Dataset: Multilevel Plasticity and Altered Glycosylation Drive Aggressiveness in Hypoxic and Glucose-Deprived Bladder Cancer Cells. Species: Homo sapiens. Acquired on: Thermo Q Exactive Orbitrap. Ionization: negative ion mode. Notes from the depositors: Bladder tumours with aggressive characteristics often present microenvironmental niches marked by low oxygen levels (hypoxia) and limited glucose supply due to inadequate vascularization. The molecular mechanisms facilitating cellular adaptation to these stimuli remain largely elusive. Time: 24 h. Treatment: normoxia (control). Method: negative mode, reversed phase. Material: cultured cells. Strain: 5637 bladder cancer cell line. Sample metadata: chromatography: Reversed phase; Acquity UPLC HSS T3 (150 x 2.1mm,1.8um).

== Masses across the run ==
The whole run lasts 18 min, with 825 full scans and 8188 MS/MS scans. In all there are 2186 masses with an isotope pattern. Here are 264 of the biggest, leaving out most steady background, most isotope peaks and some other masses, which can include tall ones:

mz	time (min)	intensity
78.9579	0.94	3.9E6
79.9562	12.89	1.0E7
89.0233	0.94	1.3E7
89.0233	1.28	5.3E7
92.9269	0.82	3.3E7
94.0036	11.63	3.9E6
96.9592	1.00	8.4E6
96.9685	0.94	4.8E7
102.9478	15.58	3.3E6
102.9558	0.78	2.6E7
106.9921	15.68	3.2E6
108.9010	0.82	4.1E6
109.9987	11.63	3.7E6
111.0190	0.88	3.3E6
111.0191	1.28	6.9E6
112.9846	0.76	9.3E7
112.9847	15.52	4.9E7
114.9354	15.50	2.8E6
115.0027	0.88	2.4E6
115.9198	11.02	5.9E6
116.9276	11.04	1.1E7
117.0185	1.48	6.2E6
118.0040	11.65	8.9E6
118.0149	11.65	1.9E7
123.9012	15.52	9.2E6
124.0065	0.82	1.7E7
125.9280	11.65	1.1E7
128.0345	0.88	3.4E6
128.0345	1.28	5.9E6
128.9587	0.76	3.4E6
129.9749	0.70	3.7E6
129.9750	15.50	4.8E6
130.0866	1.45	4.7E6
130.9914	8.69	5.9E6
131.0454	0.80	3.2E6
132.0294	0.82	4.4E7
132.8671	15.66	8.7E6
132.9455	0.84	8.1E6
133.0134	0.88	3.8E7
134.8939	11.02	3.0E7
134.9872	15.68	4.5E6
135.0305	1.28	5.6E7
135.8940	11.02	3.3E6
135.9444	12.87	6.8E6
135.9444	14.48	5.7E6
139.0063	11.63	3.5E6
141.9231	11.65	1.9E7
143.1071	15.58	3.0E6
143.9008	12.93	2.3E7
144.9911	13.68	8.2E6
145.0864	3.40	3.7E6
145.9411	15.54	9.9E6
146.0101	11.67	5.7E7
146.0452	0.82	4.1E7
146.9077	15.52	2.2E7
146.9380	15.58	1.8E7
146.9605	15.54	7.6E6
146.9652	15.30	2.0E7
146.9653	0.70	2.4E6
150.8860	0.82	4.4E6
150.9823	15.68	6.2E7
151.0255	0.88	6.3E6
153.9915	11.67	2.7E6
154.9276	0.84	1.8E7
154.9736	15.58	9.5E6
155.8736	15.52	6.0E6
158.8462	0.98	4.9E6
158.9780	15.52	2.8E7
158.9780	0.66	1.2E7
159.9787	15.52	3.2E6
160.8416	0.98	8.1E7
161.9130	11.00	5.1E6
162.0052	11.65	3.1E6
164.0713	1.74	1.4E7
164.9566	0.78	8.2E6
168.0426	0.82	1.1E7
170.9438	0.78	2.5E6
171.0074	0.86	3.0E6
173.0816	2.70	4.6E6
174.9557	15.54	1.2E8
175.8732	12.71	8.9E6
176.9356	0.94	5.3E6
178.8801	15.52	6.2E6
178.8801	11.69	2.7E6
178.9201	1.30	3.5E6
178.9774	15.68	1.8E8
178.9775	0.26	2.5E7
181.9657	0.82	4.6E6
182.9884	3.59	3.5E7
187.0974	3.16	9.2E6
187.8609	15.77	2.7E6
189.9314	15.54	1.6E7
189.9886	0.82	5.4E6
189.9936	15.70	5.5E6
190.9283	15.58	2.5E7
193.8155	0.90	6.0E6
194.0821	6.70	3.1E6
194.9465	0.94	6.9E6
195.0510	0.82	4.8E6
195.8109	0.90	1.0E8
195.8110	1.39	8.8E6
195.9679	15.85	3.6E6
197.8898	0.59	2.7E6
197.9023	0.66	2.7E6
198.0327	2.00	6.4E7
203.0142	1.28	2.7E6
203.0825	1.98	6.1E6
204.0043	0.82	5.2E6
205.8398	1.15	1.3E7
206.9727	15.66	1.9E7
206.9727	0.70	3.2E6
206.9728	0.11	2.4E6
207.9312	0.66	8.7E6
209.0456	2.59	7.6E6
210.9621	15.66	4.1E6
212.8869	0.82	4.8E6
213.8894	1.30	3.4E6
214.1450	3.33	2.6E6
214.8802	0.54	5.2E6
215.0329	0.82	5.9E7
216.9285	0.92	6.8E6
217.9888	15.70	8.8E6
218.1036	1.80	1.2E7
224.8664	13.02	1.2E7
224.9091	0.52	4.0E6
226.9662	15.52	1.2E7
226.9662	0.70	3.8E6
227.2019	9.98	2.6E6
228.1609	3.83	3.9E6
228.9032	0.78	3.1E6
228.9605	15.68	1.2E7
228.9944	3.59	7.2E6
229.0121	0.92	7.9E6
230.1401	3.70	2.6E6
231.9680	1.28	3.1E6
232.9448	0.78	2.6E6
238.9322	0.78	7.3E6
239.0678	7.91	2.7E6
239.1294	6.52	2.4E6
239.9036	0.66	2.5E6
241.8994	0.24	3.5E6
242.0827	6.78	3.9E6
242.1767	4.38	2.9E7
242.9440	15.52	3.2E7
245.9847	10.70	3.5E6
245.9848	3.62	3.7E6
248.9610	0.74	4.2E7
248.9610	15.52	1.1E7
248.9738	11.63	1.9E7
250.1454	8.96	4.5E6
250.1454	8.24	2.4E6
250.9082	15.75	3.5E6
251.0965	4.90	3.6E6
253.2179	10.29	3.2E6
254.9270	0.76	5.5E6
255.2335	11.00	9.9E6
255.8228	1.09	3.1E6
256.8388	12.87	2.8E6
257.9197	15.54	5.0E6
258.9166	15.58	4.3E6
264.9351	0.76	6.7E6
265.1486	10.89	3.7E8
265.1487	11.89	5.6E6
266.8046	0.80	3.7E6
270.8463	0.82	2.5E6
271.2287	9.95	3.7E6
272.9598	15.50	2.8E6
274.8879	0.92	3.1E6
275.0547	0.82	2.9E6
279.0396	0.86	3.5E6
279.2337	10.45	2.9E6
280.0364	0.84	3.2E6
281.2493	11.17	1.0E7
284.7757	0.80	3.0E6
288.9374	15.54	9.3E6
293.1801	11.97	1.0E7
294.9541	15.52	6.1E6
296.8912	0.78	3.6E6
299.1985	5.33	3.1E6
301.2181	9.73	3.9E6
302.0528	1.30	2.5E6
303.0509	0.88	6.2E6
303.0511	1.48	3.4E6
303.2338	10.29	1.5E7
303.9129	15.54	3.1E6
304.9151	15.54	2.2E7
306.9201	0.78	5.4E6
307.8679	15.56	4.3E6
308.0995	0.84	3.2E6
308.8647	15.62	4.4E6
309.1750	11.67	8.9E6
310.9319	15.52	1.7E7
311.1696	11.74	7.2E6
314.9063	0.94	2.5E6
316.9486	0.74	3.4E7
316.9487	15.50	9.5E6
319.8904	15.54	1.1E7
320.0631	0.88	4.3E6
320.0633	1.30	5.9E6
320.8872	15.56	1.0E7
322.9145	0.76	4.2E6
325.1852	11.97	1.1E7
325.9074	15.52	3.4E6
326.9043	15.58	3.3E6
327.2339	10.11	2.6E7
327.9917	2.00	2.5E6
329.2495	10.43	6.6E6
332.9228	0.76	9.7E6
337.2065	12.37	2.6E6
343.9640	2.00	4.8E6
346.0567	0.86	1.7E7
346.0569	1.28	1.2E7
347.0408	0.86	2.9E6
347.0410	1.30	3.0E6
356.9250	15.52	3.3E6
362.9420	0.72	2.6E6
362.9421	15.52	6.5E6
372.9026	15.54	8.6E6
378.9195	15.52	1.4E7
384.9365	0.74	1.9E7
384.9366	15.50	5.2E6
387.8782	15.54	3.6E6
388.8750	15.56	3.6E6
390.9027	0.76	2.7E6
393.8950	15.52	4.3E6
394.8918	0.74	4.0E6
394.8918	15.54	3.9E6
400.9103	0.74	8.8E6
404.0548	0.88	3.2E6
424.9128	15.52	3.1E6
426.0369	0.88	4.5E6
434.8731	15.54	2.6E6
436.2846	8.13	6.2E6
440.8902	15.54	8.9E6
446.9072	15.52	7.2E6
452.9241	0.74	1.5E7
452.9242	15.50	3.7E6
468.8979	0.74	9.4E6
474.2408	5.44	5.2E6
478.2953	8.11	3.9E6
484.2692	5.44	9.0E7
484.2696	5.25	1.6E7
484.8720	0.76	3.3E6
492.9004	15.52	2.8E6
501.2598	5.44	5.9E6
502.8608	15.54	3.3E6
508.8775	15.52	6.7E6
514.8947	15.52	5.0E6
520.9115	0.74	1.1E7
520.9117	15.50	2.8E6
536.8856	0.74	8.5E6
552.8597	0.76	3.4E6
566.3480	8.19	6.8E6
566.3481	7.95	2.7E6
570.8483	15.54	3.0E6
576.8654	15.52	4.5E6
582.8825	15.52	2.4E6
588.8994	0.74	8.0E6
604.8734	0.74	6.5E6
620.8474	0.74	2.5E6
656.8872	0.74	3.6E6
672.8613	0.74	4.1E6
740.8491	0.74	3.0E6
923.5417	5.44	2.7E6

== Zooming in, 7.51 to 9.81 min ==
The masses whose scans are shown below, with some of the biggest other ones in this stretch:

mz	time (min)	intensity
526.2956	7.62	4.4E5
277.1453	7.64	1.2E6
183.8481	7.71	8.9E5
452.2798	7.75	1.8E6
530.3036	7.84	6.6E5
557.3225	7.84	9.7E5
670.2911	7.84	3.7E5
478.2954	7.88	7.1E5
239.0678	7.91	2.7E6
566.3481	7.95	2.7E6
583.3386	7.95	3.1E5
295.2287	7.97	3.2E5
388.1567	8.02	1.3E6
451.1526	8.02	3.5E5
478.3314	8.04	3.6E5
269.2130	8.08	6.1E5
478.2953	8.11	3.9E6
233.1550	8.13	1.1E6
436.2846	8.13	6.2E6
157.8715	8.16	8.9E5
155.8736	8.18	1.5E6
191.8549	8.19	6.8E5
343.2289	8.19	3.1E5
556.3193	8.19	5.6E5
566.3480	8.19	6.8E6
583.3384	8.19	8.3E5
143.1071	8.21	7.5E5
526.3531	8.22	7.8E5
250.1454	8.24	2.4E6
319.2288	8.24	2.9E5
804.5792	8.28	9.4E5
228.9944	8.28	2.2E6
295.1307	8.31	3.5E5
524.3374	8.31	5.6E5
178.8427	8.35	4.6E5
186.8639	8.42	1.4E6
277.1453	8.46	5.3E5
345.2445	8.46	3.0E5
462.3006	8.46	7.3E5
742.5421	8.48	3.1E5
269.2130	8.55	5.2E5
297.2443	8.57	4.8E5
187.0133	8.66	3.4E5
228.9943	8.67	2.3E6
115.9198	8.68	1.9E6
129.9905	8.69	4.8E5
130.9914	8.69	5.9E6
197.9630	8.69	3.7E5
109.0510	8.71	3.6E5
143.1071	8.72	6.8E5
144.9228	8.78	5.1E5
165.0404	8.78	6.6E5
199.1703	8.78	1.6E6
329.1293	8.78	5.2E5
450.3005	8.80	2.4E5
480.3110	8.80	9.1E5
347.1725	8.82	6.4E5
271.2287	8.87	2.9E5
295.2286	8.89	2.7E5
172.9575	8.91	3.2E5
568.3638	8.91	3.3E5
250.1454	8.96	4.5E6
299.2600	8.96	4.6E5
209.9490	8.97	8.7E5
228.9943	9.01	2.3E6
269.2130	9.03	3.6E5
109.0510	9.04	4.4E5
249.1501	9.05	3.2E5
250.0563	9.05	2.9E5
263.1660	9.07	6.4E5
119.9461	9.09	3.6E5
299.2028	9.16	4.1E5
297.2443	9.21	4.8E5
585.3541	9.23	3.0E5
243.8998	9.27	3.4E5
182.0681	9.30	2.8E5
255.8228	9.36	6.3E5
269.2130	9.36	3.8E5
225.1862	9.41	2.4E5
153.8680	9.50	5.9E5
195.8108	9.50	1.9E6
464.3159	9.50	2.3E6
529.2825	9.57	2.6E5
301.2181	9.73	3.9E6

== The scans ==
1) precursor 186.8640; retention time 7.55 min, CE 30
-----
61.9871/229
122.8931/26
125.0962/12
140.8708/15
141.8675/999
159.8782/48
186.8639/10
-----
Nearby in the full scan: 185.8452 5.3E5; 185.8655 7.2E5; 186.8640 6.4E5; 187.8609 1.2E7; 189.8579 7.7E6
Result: Likely inorganic or metal-containing ion. (p = 0.80)

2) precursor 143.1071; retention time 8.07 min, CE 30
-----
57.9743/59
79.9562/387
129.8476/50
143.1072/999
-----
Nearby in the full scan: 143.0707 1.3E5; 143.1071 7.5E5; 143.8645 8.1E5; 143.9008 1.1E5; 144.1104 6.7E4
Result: Best ion formula, uncertain: C8H15O2-. The spectrum may be mixed.

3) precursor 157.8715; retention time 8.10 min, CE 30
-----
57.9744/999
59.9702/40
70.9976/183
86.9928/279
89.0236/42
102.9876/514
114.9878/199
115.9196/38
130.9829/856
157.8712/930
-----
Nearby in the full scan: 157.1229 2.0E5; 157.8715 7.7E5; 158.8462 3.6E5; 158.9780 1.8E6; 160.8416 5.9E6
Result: Likely inorganic or metal-containing ion. (p = 0.80)

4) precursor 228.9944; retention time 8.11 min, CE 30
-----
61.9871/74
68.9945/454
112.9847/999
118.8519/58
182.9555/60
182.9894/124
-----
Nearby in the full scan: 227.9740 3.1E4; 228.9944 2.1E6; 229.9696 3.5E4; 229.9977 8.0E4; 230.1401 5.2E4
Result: The ion is C4H3F6O4-. This scan alone may not settle the call.

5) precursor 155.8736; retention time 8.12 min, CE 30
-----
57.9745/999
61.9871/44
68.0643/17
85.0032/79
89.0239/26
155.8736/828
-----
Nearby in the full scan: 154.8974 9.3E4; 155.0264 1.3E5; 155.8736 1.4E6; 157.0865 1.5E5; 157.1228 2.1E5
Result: Likely inorganic or metal-containing ion. (p = 0.80)

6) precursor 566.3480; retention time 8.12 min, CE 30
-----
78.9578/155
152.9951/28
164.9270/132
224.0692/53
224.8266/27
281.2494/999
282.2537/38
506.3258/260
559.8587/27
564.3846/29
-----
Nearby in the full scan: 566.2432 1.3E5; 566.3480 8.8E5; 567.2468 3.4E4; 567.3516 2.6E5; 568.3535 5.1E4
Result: Fragments are those of a lysophosphatidylcholine. Mass fits LPC 18:1, C26H52NO7P, as [M+HCOO]-. The chain is known only by its carbons and double bonds.
Fragment ions: 224.0692: C7H15NO5P-; 281.2494: C18H33O2-; 506.3258: C25H49NO7P- loss of C2H4O2

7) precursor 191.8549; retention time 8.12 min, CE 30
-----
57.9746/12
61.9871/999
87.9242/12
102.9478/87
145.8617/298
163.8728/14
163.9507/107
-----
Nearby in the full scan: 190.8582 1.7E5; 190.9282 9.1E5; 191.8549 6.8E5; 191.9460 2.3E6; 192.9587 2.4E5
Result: Likely inorganic or metal-containing ion. (p = 0.80) The spectrum may be mixed.

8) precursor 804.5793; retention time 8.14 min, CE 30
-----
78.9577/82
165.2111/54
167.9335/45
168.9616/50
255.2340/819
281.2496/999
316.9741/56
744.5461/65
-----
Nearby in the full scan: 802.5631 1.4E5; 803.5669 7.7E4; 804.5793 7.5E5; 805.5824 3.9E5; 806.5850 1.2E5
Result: Likely the lipid PC 34:1 (C42H82NO8P, [M+HCOO]-). (p = 0.89).
Fragment ions: 255.2340: C16H31O2-; 281.2496: C18H33O2-

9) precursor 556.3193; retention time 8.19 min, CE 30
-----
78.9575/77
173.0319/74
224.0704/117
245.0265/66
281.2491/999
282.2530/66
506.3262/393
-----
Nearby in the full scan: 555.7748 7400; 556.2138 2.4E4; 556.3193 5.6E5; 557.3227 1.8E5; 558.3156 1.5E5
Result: Elutes with scan 6, and together they fit one molecule, C26H52NO7P, as [M+HCOO]- there and [M+Cl]- here. A weak lead: LPC 18:1, C26H52NO7P, [M+Cl]-. (p = 0.56).
Fragment ions: 281.2491: C18H33O2-

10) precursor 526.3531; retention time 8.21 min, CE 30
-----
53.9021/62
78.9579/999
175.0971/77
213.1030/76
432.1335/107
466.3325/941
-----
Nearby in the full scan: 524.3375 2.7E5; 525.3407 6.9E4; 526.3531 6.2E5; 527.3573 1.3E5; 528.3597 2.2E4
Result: The ion is C25H53NO8P-. This scan alone may not settle the call.

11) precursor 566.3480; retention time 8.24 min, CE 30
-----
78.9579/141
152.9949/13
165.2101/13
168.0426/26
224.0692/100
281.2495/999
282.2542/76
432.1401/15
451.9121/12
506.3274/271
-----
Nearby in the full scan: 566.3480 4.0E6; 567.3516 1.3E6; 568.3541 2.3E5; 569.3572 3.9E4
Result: [M+HCOO]- of LPC 18:1, C26H52NO7P (rule-based lipid annotation).
Fragment ions: 224.0692: C7H15NO5P-; 281.2495: C18H33O2-; 506.3274: C25H49NO7P- loss of C2H4O2

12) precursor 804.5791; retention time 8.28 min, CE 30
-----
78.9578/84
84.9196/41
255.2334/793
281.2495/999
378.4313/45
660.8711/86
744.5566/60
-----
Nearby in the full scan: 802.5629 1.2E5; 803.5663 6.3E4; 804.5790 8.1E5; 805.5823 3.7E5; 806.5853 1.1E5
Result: Fragments are those of a phosphatidylcholine. Mass fits PC 16:0_18:1, C42H82NO8P, as [M+HCOO]-.
Fragment ions: 255.2334: C16H31O2-; 281.2495: C18H33O2-; 744.5566: C41H79NO8P- loss of C2H4O2

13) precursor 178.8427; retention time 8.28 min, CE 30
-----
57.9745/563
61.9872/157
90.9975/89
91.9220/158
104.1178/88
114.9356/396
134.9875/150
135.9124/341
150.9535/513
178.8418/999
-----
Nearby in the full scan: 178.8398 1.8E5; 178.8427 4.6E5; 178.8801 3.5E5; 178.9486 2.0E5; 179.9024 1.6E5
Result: Likely inorganic or metal-containing ion. (p = 0.80) The spectrum may be mixed.

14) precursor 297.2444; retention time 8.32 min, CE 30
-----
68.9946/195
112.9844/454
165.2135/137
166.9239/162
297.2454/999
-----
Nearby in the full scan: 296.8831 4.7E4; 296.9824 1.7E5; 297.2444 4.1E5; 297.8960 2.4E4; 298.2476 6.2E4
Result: The ion is C18H33O3-. This scan alone may not settle the call.

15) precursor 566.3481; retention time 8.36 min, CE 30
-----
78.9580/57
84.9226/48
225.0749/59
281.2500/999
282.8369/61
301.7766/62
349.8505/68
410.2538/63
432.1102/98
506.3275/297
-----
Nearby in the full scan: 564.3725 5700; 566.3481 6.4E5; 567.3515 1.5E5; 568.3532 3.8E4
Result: Level 3: LPC 18:1 | C26H52NO7P | [M+HCOO]-.
Fragment ions: 281.2500: C18H33O2-; 506.3275: C25H49NO7P- loss of C2H4O2

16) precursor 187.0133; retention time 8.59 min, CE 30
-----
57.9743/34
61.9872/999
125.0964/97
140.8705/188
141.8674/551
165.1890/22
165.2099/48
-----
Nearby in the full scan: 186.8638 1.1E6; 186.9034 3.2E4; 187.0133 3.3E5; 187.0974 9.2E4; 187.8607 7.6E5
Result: Likely inorganic or metal-containing ion. (p = 0.80) The spectrum may be mixed.

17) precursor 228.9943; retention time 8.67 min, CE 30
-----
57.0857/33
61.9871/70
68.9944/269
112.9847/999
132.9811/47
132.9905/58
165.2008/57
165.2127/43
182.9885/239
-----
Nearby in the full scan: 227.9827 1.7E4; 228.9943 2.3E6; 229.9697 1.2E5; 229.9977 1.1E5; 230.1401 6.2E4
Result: The ion is C4H3F6O4-. This scan alone may not settle the call.

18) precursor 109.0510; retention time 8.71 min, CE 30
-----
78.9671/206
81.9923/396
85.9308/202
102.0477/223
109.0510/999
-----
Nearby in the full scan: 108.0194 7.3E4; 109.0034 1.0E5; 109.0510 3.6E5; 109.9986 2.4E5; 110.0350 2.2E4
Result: Best ion formula, uncertain: C3H9O4-. This scan alone may not settle the call. Some main peaks are unassigned, so the spectrum may be mixed.

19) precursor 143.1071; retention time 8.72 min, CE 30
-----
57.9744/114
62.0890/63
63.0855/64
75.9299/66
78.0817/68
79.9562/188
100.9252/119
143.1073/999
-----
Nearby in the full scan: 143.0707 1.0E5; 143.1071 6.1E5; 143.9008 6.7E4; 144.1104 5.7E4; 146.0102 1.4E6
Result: Likely inorganic or metal-containing ion. This scan alone may not settle the call. (p = 0.78)

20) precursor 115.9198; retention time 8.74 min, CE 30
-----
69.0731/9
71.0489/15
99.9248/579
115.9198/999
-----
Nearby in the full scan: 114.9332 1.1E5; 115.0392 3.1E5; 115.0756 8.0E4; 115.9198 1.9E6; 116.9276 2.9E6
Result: Likely inorganic or metal-containing ion. This scan alone may not settle the call. (p = 0.77)

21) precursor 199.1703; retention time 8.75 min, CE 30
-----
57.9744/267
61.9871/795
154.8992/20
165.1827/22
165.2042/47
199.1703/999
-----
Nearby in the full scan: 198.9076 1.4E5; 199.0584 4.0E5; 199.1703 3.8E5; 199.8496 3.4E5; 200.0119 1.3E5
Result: The ion is C12H23O2-. Some main peaks are unassigned, so the spectrum may be mixed. The spectrum may be mixed.

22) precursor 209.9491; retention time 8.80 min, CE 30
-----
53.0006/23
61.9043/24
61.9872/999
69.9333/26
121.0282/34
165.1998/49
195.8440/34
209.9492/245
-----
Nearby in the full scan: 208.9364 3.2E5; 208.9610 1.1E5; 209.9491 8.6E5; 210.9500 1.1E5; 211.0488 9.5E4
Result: Likely inorganic or metal-containing ion. This scan alone may not settle the call. (p = 0.78)

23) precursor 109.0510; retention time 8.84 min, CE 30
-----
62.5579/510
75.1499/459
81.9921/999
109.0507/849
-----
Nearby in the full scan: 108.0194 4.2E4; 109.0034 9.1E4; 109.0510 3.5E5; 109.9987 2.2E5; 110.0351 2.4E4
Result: Best ion formula, uncertain: C3H9O4-. This scan alone may not settle the call. Some main peaks are unassigned, so the spectrum may be mixed.

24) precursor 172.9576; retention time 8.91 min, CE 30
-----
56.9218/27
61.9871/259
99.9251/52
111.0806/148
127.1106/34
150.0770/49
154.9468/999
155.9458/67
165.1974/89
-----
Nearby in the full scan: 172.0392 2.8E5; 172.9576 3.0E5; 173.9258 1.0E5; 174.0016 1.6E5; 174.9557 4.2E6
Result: Likely inorganic or metal-containing ion. (p = 0.80)

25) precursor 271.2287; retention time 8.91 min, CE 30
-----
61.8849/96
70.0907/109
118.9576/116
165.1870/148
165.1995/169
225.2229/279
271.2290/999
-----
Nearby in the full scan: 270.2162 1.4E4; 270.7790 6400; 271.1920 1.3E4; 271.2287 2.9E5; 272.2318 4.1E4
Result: Best ion formula, uncertain: C16H31O3-.

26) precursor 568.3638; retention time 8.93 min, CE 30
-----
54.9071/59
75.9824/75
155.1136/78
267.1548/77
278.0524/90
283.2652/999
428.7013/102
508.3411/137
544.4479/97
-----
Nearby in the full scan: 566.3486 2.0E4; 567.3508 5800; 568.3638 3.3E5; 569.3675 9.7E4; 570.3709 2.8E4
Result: Lipid: LPC 18:0 (C26H54NO7P, [M+HCOO]-). The spectrum gives chain length, not branching or attachment site.
Fragment ions: 283.2652: C18H35O2-; 508.3411: C25H51NO7P- loss of C2H4O2

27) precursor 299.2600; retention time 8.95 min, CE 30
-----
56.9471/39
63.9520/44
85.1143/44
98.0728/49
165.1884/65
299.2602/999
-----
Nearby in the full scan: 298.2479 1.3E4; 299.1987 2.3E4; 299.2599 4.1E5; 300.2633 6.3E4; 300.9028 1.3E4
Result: Best ion formula, uncertain: C18H35O3-.

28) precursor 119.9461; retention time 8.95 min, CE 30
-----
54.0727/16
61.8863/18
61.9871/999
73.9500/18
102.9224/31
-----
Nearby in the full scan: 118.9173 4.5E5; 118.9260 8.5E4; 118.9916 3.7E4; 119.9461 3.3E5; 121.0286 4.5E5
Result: Likely inorganic or metal-containing ion. (p = 0.65)

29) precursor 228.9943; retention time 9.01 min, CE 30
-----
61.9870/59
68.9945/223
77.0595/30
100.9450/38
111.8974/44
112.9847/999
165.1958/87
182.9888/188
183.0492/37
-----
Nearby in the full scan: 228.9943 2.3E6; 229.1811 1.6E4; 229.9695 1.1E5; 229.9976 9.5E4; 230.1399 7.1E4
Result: The ion is C4H3F6O4-. This scan alone may not settle the call.

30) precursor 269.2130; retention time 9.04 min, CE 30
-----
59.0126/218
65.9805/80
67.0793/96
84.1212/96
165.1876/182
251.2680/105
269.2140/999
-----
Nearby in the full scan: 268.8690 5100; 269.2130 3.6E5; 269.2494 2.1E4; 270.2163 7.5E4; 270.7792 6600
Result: Best ion formula, uncertain: C16H29O3-. This scan alone may not settle the call.

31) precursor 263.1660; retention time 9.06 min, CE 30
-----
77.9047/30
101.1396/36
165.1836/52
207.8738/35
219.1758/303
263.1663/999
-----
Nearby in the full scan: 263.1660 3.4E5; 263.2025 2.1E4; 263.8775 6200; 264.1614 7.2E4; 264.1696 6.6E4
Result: Best ion formula, uncertain: C16H23O3-. (p = 0.62).
Possible structures for C16H24O3 [M-H]- (probability): 0.26 2-(3,5-ditert-butyl-4-hydroxyphenyl)acetic acid, CC(C)(C)c1cc(CC(=O)O)cc(C(C)(C)C)c1O; 0.74 not listed
Fragment ions: 219.1758: C15H23O- loss of CO2; 263.1663: C16H23O3- precursor

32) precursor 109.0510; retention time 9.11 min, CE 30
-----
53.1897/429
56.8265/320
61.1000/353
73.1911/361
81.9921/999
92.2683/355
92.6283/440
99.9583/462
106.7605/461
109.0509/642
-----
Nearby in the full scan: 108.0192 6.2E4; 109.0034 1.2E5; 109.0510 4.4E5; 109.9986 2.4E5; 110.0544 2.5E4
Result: Best ion formula, uncertain: C3H9O4-. This scan alone may not settle the call. Some main peaks are unassigned, so the spectrum may be mixed.

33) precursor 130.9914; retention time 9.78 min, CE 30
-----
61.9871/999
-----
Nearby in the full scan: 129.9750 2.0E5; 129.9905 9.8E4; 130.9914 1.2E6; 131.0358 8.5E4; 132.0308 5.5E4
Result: Likely inorganic or metal-containing ion. This scan alone may not settle the call. (p = 0.75)

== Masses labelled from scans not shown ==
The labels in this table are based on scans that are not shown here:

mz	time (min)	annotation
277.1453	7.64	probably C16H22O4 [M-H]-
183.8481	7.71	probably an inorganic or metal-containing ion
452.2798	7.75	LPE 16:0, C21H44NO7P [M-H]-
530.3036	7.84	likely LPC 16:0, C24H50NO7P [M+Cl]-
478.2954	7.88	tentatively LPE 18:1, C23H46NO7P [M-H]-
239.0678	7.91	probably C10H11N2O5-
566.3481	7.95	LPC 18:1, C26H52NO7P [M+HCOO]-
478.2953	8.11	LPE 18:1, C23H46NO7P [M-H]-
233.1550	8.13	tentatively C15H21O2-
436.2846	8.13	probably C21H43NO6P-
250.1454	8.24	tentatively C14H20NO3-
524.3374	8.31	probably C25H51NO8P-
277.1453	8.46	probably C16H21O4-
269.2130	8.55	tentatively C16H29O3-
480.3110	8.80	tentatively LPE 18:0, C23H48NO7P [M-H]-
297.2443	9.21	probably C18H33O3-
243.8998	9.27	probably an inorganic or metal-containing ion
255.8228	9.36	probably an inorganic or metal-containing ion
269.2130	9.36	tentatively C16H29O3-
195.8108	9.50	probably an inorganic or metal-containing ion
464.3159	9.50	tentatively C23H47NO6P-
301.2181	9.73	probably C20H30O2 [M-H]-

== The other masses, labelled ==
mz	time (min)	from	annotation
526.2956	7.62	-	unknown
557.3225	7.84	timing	probably [M+NO3]- of the molecule that gives 530.3036 (likely LPC 16:0)
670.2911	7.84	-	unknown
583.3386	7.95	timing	probably [M+NO3]- of the molecule that gives 566.3481 (LPC 18:1)
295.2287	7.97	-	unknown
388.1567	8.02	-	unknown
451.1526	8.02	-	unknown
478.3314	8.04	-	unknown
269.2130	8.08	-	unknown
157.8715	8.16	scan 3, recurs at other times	probably an inorganic or metal-containing ion (perhaps background, or a peak's tail)
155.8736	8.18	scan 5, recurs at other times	probably an inorganic or metal-containing ion (perhaps background, or a peak's tail)
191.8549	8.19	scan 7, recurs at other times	probably an inorganic or metal-containing ion (perhaps background, or a peak's tail)
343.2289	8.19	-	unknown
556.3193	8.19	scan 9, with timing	probably [M+Cl]- of the molecule that gives 566.3480 (LPC 18:1)
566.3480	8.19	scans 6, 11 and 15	LPC 18:1, C26H52NO7P [M+HCOO]-
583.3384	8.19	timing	probably [M+NO3]- of the molecule that gives 566.3480 (LPC 18:1)
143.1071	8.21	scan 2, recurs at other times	tentatively C8H15O2- (the spectrum may be mixed) (perhaps background, or a peak's tail)
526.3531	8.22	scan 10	probably C25H53NO8P-
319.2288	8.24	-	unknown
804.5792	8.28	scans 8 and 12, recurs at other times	likely PC 34:1, C42H82NO8P [M+HCOO]- (perhaps background, or a peak's tail)
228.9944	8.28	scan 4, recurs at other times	probably C4H3F6O4- (perhaps background, or a peak's tail)
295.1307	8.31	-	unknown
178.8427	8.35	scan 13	probably an inorganic or metal-containing ion
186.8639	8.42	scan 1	probably an inorganic or metal-containing ion
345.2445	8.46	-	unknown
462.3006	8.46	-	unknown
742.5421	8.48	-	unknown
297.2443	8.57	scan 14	probably C18H33O3-
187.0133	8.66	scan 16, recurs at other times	probably an inorganic or metal-containing ion (perhaps background, or a peak's tail)
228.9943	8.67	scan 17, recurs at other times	probably C4H3F6O4- (perhaps background, or a peak's tail)
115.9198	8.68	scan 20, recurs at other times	probably an inorganic or metal-containing ion (perhaps background, or a peak's tail)
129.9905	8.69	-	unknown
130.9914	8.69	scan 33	probably an inorganic or metal-containing ion
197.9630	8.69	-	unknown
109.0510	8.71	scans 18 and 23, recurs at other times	tentatively C3H9O4- (the spectrum may be mixed) (perhaps background, or a peak's tail)
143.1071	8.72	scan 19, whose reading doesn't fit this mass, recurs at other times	unknown (perhaps background, or a peak's tail)
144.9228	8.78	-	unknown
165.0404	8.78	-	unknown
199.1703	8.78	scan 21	probably C12H23O2- (the spectrum may be mixed)
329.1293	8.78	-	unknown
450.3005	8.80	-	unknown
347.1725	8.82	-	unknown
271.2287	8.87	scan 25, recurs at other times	tentatively C16H31O3- (perhaps background, or a peak's tail)
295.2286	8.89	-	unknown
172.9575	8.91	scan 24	probably an inorganic or metal-containing ion
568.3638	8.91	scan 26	LPC 18:0, C26H54NO7P [M+HCOO]-
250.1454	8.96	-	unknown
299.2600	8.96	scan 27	tentatively C18H35O3-
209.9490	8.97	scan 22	probably an inorganic or metal-containing ion
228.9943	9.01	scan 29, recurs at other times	probably C4H3F6O4- (perhaps background, or a peak's tail)
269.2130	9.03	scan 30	tentatively C16H29O3-
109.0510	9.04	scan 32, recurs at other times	tentatively C3H9O4- (the spectrum may be mixed) (perhaps background, or a peak's tail)
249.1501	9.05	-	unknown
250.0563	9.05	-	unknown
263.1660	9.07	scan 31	tentatively C16H23O3-
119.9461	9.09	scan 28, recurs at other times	probably an inorganic or metal-containing ion (perhaps background, or a peak's tail)
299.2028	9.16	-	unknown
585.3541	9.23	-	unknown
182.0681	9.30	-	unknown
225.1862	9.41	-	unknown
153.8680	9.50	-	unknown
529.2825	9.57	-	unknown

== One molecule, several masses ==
- At 7.84 min, 2 masses probably come from one molecule, likely LPC 16:0 (C24H50NO7P): 530.3036 [M+Cl]- and 557.3225 [M+NO3]-.
- At 7.95 min, 2 masses probably come from one molecule, LPC 18:1 (C26H52NO7P): 566.3481 [M+HCOO]- and 583.3386 [M+NO3]-.
- At 8.19 min, 3 masses probably come from one molecule, LPC 18:1 (C26H52NO7P): 566.3480 [M+HCOO]-, 556.3193 [M+Cl]- and 583.3384 [M+NO3]-.